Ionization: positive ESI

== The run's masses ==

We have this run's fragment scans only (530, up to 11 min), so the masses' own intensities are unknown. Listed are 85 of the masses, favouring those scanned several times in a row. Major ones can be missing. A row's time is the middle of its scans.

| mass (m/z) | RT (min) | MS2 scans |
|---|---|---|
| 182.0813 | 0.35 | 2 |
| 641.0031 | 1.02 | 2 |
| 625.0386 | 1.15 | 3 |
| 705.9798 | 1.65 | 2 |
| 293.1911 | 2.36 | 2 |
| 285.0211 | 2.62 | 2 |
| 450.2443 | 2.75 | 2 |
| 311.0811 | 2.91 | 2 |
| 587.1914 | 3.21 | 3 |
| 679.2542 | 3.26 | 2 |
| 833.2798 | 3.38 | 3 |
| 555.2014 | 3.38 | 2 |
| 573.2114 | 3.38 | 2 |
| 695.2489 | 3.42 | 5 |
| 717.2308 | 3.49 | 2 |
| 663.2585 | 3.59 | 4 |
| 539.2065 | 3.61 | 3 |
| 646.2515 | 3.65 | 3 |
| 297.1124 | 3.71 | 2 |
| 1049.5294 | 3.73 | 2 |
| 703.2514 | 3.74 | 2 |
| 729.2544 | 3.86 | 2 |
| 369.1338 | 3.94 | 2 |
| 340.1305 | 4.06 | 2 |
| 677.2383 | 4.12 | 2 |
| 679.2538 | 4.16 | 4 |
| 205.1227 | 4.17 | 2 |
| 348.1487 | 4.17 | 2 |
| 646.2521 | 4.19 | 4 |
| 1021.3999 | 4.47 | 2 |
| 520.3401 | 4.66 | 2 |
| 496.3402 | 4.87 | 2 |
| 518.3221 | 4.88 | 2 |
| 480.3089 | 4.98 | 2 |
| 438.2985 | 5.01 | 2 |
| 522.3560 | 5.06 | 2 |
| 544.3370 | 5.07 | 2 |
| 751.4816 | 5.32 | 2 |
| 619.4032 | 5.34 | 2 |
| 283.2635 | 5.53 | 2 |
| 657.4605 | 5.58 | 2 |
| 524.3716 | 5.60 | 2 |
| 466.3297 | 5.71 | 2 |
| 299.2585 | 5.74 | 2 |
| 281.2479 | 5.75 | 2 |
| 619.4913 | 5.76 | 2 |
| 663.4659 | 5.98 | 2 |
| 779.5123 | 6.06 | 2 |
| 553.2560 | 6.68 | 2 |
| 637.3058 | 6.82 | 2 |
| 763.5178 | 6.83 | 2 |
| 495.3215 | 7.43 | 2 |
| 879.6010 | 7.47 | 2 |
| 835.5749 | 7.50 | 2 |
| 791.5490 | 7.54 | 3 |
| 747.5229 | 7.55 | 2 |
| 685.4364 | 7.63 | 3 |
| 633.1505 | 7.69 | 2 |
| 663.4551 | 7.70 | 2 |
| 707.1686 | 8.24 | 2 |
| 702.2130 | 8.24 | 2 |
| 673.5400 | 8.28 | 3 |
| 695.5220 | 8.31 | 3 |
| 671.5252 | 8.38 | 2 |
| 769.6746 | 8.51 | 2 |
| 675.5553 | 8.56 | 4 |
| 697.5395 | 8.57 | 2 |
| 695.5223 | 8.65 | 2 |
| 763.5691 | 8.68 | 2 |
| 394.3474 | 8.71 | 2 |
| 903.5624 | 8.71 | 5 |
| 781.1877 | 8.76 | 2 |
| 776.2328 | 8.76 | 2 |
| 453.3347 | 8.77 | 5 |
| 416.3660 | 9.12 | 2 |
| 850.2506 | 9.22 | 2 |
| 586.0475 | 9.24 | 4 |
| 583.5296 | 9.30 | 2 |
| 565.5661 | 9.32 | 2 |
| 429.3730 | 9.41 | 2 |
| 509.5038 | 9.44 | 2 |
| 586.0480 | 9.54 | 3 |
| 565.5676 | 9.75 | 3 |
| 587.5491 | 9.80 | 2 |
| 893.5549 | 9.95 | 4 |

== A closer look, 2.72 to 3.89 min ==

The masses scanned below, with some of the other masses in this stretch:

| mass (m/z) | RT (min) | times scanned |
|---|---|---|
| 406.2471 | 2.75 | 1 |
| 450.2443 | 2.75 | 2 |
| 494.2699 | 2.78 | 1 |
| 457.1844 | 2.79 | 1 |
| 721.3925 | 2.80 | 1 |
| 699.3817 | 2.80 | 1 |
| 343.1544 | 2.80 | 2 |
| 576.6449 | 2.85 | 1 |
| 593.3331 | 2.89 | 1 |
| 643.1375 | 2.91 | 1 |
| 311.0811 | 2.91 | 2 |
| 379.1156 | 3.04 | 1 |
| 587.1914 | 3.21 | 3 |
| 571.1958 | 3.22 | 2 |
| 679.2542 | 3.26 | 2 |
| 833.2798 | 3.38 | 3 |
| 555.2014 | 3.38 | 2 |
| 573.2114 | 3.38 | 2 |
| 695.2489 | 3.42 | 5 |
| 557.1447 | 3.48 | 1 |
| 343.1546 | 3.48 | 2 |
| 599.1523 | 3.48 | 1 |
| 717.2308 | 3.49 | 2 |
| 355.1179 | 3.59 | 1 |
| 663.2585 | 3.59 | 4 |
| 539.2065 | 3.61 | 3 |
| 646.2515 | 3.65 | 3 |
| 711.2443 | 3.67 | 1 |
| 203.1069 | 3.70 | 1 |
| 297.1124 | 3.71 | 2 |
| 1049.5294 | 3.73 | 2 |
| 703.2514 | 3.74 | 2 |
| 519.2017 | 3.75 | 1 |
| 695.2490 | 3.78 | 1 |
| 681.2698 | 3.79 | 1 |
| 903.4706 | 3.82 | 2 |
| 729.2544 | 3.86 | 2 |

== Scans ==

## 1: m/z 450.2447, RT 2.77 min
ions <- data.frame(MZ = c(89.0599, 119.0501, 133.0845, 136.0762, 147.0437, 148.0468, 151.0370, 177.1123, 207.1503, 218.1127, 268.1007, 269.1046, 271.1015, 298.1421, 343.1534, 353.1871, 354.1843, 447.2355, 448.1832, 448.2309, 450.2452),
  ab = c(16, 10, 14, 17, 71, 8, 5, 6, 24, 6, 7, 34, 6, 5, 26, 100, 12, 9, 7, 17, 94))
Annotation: Small ions: 136.0762 C8H10NO+, 89.0599 C4H9O2+.

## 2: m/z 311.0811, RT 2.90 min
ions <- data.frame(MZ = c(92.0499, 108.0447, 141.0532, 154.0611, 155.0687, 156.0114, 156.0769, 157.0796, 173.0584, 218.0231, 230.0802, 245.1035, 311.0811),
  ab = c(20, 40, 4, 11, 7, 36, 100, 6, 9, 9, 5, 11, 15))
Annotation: Fragments: 156.0769 C6H10N3O2+, 156.0114 C6H6NO2S+, 108.0447 C6H6NO+. Likely Sulfadimethoxine, COc1cc(NS(=O)(=O)c2ccc(N)cc2)nc(OC)n1 (C12H14N4O4S, [M+H]+). (p = 0.79). Likely class: Benzene and substituted derivatives.
Structure candidates for C12H14N4O4S [M+H]+, most likely first:
Sulfadimethoxine, COc1cc(NS(=O)(=O)c2ccc(N)cc2)nc(OC)n1, p=79%
sulphamoprine, COc1cc(OC)nc(NS(=O)(=O)c2ccc(N)cc2)n1, p=9%
Sulfadoxine, COc1ncnc(NS(=O)(=O)c2ccc(N)cc2)c1OC, p=5%
none of these, p=7%

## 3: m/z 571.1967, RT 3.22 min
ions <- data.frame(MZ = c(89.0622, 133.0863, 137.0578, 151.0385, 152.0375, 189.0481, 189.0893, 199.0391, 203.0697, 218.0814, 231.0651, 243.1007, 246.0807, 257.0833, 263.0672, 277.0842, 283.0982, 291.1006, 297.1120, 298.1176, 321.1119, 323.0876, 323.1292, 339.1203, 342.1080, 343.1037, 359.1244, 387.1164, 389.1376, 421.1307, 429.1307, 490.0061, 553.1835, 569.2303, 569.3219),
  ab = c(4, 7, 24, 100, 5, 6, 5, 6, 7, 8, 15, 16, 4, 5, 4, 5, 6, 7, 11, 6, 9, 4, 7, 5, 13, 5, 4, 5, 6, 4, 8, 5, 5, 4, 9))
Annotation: Fragment formulas: 321.1119 C20H17O4+, 297.1120 C18H17O4+, 231.0651 C13H11O4+, 151.0385 C8H7O3+. Best ion formula, uncertain: C33H31O9+. (p = 0.67)

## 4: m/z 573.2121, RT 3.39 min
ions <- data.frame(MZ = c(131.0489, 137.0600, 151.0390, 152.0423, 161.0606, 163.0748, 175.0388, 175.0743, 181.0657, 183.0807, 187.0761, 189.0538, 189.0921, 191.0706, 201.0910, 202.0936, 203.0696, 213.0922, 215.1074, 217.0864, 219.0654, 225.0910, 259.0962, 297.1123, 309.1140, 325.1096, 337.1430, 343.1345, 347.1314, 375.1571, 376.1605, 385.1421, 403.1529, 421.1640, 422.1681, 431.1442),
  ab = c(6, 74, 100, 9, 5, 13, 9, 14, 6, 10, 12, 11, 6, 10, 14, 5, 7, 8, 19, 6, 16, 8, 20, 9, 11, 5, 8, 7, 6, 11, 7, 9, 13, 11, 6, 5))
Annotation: Best ion formula, uncertain: C33H33O9+. (p = 0.75)

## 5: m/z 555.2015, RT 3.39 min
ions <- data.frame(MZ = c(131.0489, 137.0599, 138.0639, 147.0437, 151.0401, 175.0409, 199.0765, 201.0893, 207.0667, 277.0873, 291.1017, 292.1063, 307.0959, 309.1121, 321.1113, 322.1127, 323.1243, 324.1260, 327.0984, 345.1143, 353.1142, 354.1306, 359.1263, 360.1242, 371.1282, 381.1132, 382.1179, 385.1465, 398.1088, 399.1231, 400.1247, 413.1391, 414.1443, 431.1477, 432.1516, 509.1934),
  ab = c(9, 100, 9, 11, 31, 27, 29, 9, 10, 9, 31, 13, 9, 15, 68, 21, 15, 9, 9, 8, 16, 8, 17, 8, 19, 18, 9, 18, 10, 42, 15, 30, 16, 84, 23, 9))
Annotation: Fragment formulas: 399.1231 C25H19O5+, 291.1017 C19H15O3+, 151.0401 C8H7O3+, 137.0599 C8H9O2+. Likely formula C33H30O8 ([M+H]+, ion C33H31O8+).

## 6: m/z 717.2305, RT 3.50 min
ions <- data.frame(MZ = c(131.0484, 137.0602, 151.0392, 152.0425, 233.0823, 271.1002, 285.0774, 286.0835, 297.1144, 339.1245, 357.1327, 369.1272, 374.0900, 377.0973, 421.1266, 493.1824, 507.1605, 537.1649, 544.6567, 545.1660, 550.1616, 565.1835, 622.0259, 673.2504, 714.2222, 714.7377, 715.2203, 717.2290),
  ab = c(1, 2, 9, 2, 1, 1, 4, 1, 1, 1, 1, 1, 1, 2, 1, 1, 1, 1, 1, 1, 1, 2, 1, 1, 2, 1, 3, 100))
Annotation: Composition C40H38NaO11+; not identified further. Another ion of the same compound would help confirm this.

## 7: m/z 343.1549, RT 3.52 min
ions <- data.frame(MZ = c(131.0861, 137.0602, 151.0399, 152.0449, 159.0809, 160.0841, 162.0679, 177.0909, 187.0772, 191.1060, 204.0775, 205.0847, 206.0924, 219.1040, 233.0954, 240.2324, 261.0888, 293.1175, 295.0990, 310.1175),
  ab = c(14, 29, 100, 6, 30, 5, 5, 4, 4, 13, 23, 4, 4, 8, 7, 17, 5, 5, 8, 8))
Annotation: Assigned ions: 293.1175 C19H17O3+, 191.1060 C12H15O2+, 159.0809 C11H11O+, 151.0399 C8H7O3+, 137.0602 C8H9O2+, 131.0861 C10H11+. Likely formula C20H22O5 ([M+H]+, ion C20H23O5+). (p = 0.84).
Structure candidates for C20H22O5 [M+H]+, most likely first:
COc1cc(C2OC(c3ccc(O)c(OC)c3)C(C)=C2C)ccc1O, p=18%
none of these, p=82%

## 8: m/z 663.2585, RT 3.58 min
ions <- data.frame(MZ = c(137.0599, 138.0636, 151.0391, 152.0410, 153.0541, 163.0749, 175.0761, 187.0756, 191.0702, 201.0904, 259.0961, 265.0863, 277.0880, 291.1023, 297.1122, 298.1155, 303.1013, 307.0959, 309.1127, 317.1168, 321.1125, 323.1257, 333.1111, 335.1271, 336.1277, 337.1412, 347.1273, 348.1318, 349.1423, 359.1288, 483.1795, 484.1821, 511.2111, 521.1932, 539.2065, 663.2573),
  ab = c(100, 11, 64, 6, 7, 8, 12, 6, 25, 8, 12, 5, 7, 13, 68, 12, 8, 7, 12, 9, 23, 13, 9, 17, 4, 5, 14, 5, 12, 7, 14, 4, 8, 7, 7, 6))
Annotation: Fragments: 297.1122 C18H17O4+, 191.0702 C11H11O3+, 151.0391 C8H7O3+, 137.0599 C8H9O2+. Best ion formula, uncertain: C40H39O9+. (p = 0.59)

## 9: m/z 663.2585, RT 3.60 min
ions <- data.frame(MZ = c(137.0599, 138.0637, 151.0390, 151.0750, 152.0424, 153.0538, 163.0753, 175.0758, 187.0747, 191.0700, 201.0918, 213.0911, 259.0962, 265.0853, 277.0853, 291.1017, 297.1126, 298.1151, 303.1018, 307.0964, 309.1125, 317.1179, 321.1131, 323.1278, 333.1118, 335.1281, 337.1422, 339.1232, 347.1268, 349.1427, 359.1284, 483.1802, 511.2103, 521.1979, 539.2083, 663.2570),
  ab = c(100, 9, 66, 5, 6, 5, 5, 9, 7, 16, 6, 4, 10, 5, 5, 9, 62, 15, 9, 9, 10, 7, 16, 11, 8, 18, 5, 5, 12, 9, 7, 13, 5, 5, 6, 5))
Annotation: Assigned ions: 151.0390 C8H7O3+, 137.0599 C8H9O2+. Best ion formula, uncertain: C40H39O9+. (p = 0.59)

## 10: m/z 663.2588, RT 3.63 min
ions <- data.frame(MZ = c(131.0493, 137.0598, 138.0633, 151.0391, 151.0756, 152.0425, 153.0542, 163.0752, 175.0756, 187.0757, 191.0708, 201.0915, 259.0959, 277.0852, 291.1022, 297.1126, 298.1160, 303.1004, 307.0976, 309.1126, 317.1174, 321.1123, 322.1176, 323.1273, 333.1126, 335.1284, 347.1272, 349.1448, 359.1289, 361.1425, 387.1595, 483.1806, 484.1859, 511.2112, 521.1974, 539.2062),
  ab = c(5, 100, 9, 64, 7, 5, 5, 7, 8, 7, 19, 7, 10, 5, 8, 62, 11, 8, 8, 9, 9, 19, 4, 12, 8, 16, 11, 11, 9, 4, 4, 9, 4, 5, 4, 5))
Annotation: Assigned ions: 335.1284 C21H19O4+, 321.1123 C20H17O4+, 297.1126 C18H17O4+, 191.0708 C11H11O3+, 151.0391 C8H7O3+, 137.0598 C8H9O2+. Best ion formula, uncertain: C40H39O9+. (p = 0.59)

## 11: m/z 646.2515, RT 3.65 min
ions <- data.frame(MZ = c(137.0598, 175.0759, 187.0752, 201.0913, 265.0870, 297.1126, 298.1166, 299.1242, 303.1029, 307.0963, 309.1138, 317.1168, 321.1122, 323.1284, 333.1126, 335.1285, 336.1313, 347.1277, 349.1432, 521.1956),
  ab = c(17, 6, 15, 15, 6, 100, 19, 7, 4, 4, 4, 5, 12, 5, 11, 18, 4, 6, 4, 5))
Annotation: No confident match or formula.

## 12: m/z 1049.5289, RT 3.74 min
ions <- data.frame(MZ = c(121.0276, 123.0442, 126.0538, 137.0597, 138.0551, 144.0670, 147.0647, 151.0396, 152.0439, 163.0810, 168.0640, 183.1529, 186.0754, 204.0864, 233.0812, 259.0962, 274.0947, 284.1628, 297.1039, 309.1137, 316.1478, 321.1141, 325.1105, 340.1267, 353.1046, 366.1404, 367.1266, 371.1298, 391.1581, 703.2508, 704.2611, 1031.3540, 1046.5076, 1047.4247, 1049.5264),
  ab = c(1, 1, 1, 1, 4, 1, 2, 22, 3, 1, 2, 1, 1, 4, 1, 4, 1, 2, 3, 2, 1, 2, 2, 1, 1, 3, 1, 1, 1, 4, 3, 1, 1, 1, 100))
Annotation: Likely formula C52H82O20 ([M+Na]+, ion C52H82NaO20+). Another ion of the same compound would help confirm this. (p = 0.89)

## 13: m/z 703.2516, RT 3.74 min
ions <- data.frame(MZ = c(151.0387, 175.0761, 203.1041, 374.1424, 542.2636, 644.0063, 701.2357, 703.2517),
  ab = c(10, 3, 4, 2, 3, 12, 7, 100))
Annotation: Best ion formula, uncertain: C40H40NaO10+. A better scan would help confirm this.

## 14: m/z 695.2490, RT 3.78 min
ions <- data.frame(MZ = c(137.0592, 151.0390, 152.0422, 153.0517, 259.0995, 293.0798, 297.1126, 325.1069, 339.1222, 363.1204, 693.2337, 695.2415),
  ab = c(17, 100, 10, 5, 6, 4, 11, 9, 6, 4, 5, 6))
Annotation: Candidate ion formulas, none certain: C35H44N4O5PS2+, score 0.35.

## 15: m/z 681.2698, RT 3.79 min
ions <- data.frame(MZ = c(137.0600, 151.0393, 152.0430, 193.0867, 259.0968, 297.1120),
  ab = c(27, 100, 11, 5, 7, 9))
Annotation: Assigned product ions: 297.1120 C18H17O4+, 259.0968 C15H15O4+, 193.0867 C11H13O3+, 151.0393 C8H7O3+, 137.0600 C8H9O2+. Tentatively Ramonanin B, (rel)-, C=C1C(c2ccc(O)c(OC)c2)OC(c2ccc(O)c(OC)c2)C12CCC1=C(C2)C(c2ccc(O)c(OC)c2)OC1c1ccc(O)c(OC)c1 (C40H40O10, [M+H]+). (p = 0.69).
Structure candidates for C40H40O10 [M+H]+, most likely first:
Ramonanin B, (rel)-, C=C1C(c2ccc(O)c(OC)c2)OC(c2ccc(O)c(OC)c2)C12CCC1=C(C2)C(c2ccc(O)c(OC)c2)OC1c1ccc(O)c(OC)c1, p=69%
none of these, p=31%

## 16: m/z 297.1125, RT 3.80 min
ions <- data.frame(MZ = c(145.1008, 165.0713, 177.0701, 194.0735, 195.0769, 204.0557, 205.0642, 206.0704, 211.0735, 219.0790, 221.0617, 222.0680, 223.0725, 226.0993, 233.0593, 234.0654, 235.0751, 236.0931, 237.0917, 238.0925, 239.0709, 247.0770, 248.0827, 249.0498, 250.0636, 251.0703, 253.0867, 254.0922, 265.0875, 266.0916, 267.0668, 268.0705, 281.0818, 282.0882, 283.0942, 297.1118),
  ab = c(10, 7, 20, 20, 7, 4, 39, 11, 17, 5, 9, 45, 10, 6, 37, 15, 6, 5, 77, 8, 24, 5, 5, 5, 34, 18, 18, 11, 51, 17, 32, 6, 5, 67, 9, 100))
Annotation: Precursor loses CH4O to 265.0875, C2H6O to 251.0703, C2H4O2 to 237.0917. Fragment formulas: 237.0917 C16H13O2+, 205.0642 C15H9O+. Likely formula C18H16O4 ([M+H]+, ion C18H17O4+). (p = 0.78).
Structure candidates for C18H16O4 [M+H]+, most likely first:
5-(4-hydroxy-3-methoxyphenyl)-3-methoxynaphthalen-2-ol, COc1cc(-c2cccc3cc(O)c(OC)cc23)ccc1O, p=37%
Dehydroxymethylailanthoidol, C=Cc1cc(OC)c2oc(-c3ccc(O)c(OC)c3)cc2c1, p=11%
8-(4-hydroxy-3-methoxyphenyl)-3-methoxynaphthalen-2-ol, COc1cc(-c2cccc3cc(OC)c(O)cc23)ccc1O, p=9%
COc1ccc(C=Cc2cc(OC)c3ccoc3c2)cc1O, p=5%
COc1ccc(C=Cc2cc(OC)c3occc3c2)cc1O, p=5%
none of these, p=33%

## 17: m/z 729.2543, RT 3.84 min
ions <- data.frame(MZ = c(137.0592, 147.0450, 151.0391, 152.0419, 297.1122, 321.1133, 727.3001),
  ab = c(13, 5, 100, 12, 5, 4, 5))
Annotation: Fragments: 151.0391 C8H7O3+, 137.0592 C8H9O2+. Likely formula C40H40O13 ([M+H]+, ion C40H41O13+). (p = 0.85)

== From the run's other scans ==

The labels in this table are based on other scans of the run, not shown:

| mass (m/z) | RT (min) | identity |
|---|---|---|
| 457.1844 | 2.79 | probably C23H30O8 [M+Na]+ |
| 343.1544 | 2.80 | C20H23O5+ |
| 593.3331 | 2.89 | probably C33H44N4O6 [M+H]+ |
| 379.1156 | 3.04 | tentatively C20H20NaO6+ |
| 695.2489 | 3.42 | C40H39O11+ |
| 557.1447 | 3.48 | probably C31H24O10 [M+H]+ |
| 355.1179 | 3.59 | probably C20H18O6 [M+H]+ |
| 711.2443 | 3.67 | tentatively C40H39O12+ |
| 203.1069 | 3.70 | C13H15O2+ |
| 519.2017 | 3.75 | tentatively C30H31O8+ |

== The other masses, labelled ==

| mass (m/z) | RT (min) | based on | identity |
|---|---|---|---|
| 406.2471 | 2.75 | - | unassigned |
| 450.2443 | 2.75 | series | probably a PEG-type polymer or detergent, one of a series 44.026 Da apart in neutral mass |
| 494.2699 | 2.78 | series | probably a PEG-type polymer or detergent, one of a series 44.026 Da apart in neutral mass |
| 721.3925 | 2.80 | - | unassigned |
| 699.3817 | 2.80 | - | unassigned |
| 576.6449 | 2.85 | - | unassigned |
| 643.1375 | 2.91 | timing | probably [2M+Na]+ of the molecule that gives 311.0811 (likely Sulfadimethoxine), often an added standard |
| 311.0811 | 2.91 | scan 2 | likely Sulfadimethoxine, C12H14N4O4S [M+H]+, often an added standard |
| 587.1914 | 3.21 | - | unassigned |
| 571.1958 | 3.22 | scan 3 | tentatively C33H31O9+ |
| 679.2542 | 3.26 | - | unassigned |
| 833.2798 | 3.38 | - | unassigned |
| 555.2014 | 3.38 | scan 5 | probably C33H30O8 [M+H]+ |
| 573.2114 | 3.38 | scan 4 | tentatively C33H33O9+ |
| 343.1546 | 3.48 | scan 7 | probably C20H22O5 [M+H]+ |
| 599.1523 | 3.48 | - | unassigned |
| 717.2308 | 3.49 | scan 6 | probably C40H38NaO11+ |
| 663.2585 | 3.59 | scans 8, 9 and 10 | tentatively C40H39O9+ |
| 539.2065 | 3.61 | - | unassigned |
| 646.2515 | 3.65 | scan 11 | unassigned |
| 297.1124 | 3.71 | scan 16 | probably C18H16O4 [M+H]+ |
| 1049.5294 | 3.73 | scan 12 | probably C52H82O20 [M+Na]+ |
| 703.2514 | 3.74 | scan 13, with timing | probably [M+Na]+ of the molecule that gives 681.2698 (tentatively Ramonanin B, (rel)-) |
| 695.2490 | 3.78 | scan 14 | unassigned |
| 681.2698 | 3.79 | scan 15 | tentatively Ramonanin B, (rel)-, C40H40O10 [M+H]+ |
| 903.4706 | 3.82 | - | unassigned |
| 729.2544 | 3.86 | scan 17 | probably C40H40O13 [M+H]+ |

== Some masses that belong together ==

- At 2.91 min, 2 masses probably come from one molecule, likely Sulfadimethoxine (C12H14N4O4S), often an added standard: 311.0811 [M+H]+ and 643.1375 [2M+Na]+.
- At 3.79 min, 2 masses probably come from one molecule, tentatively Ramonanin B, (rel)- (C40H40O10): 681.2698 [M+H]+ and 703.2514 [M+Na]+.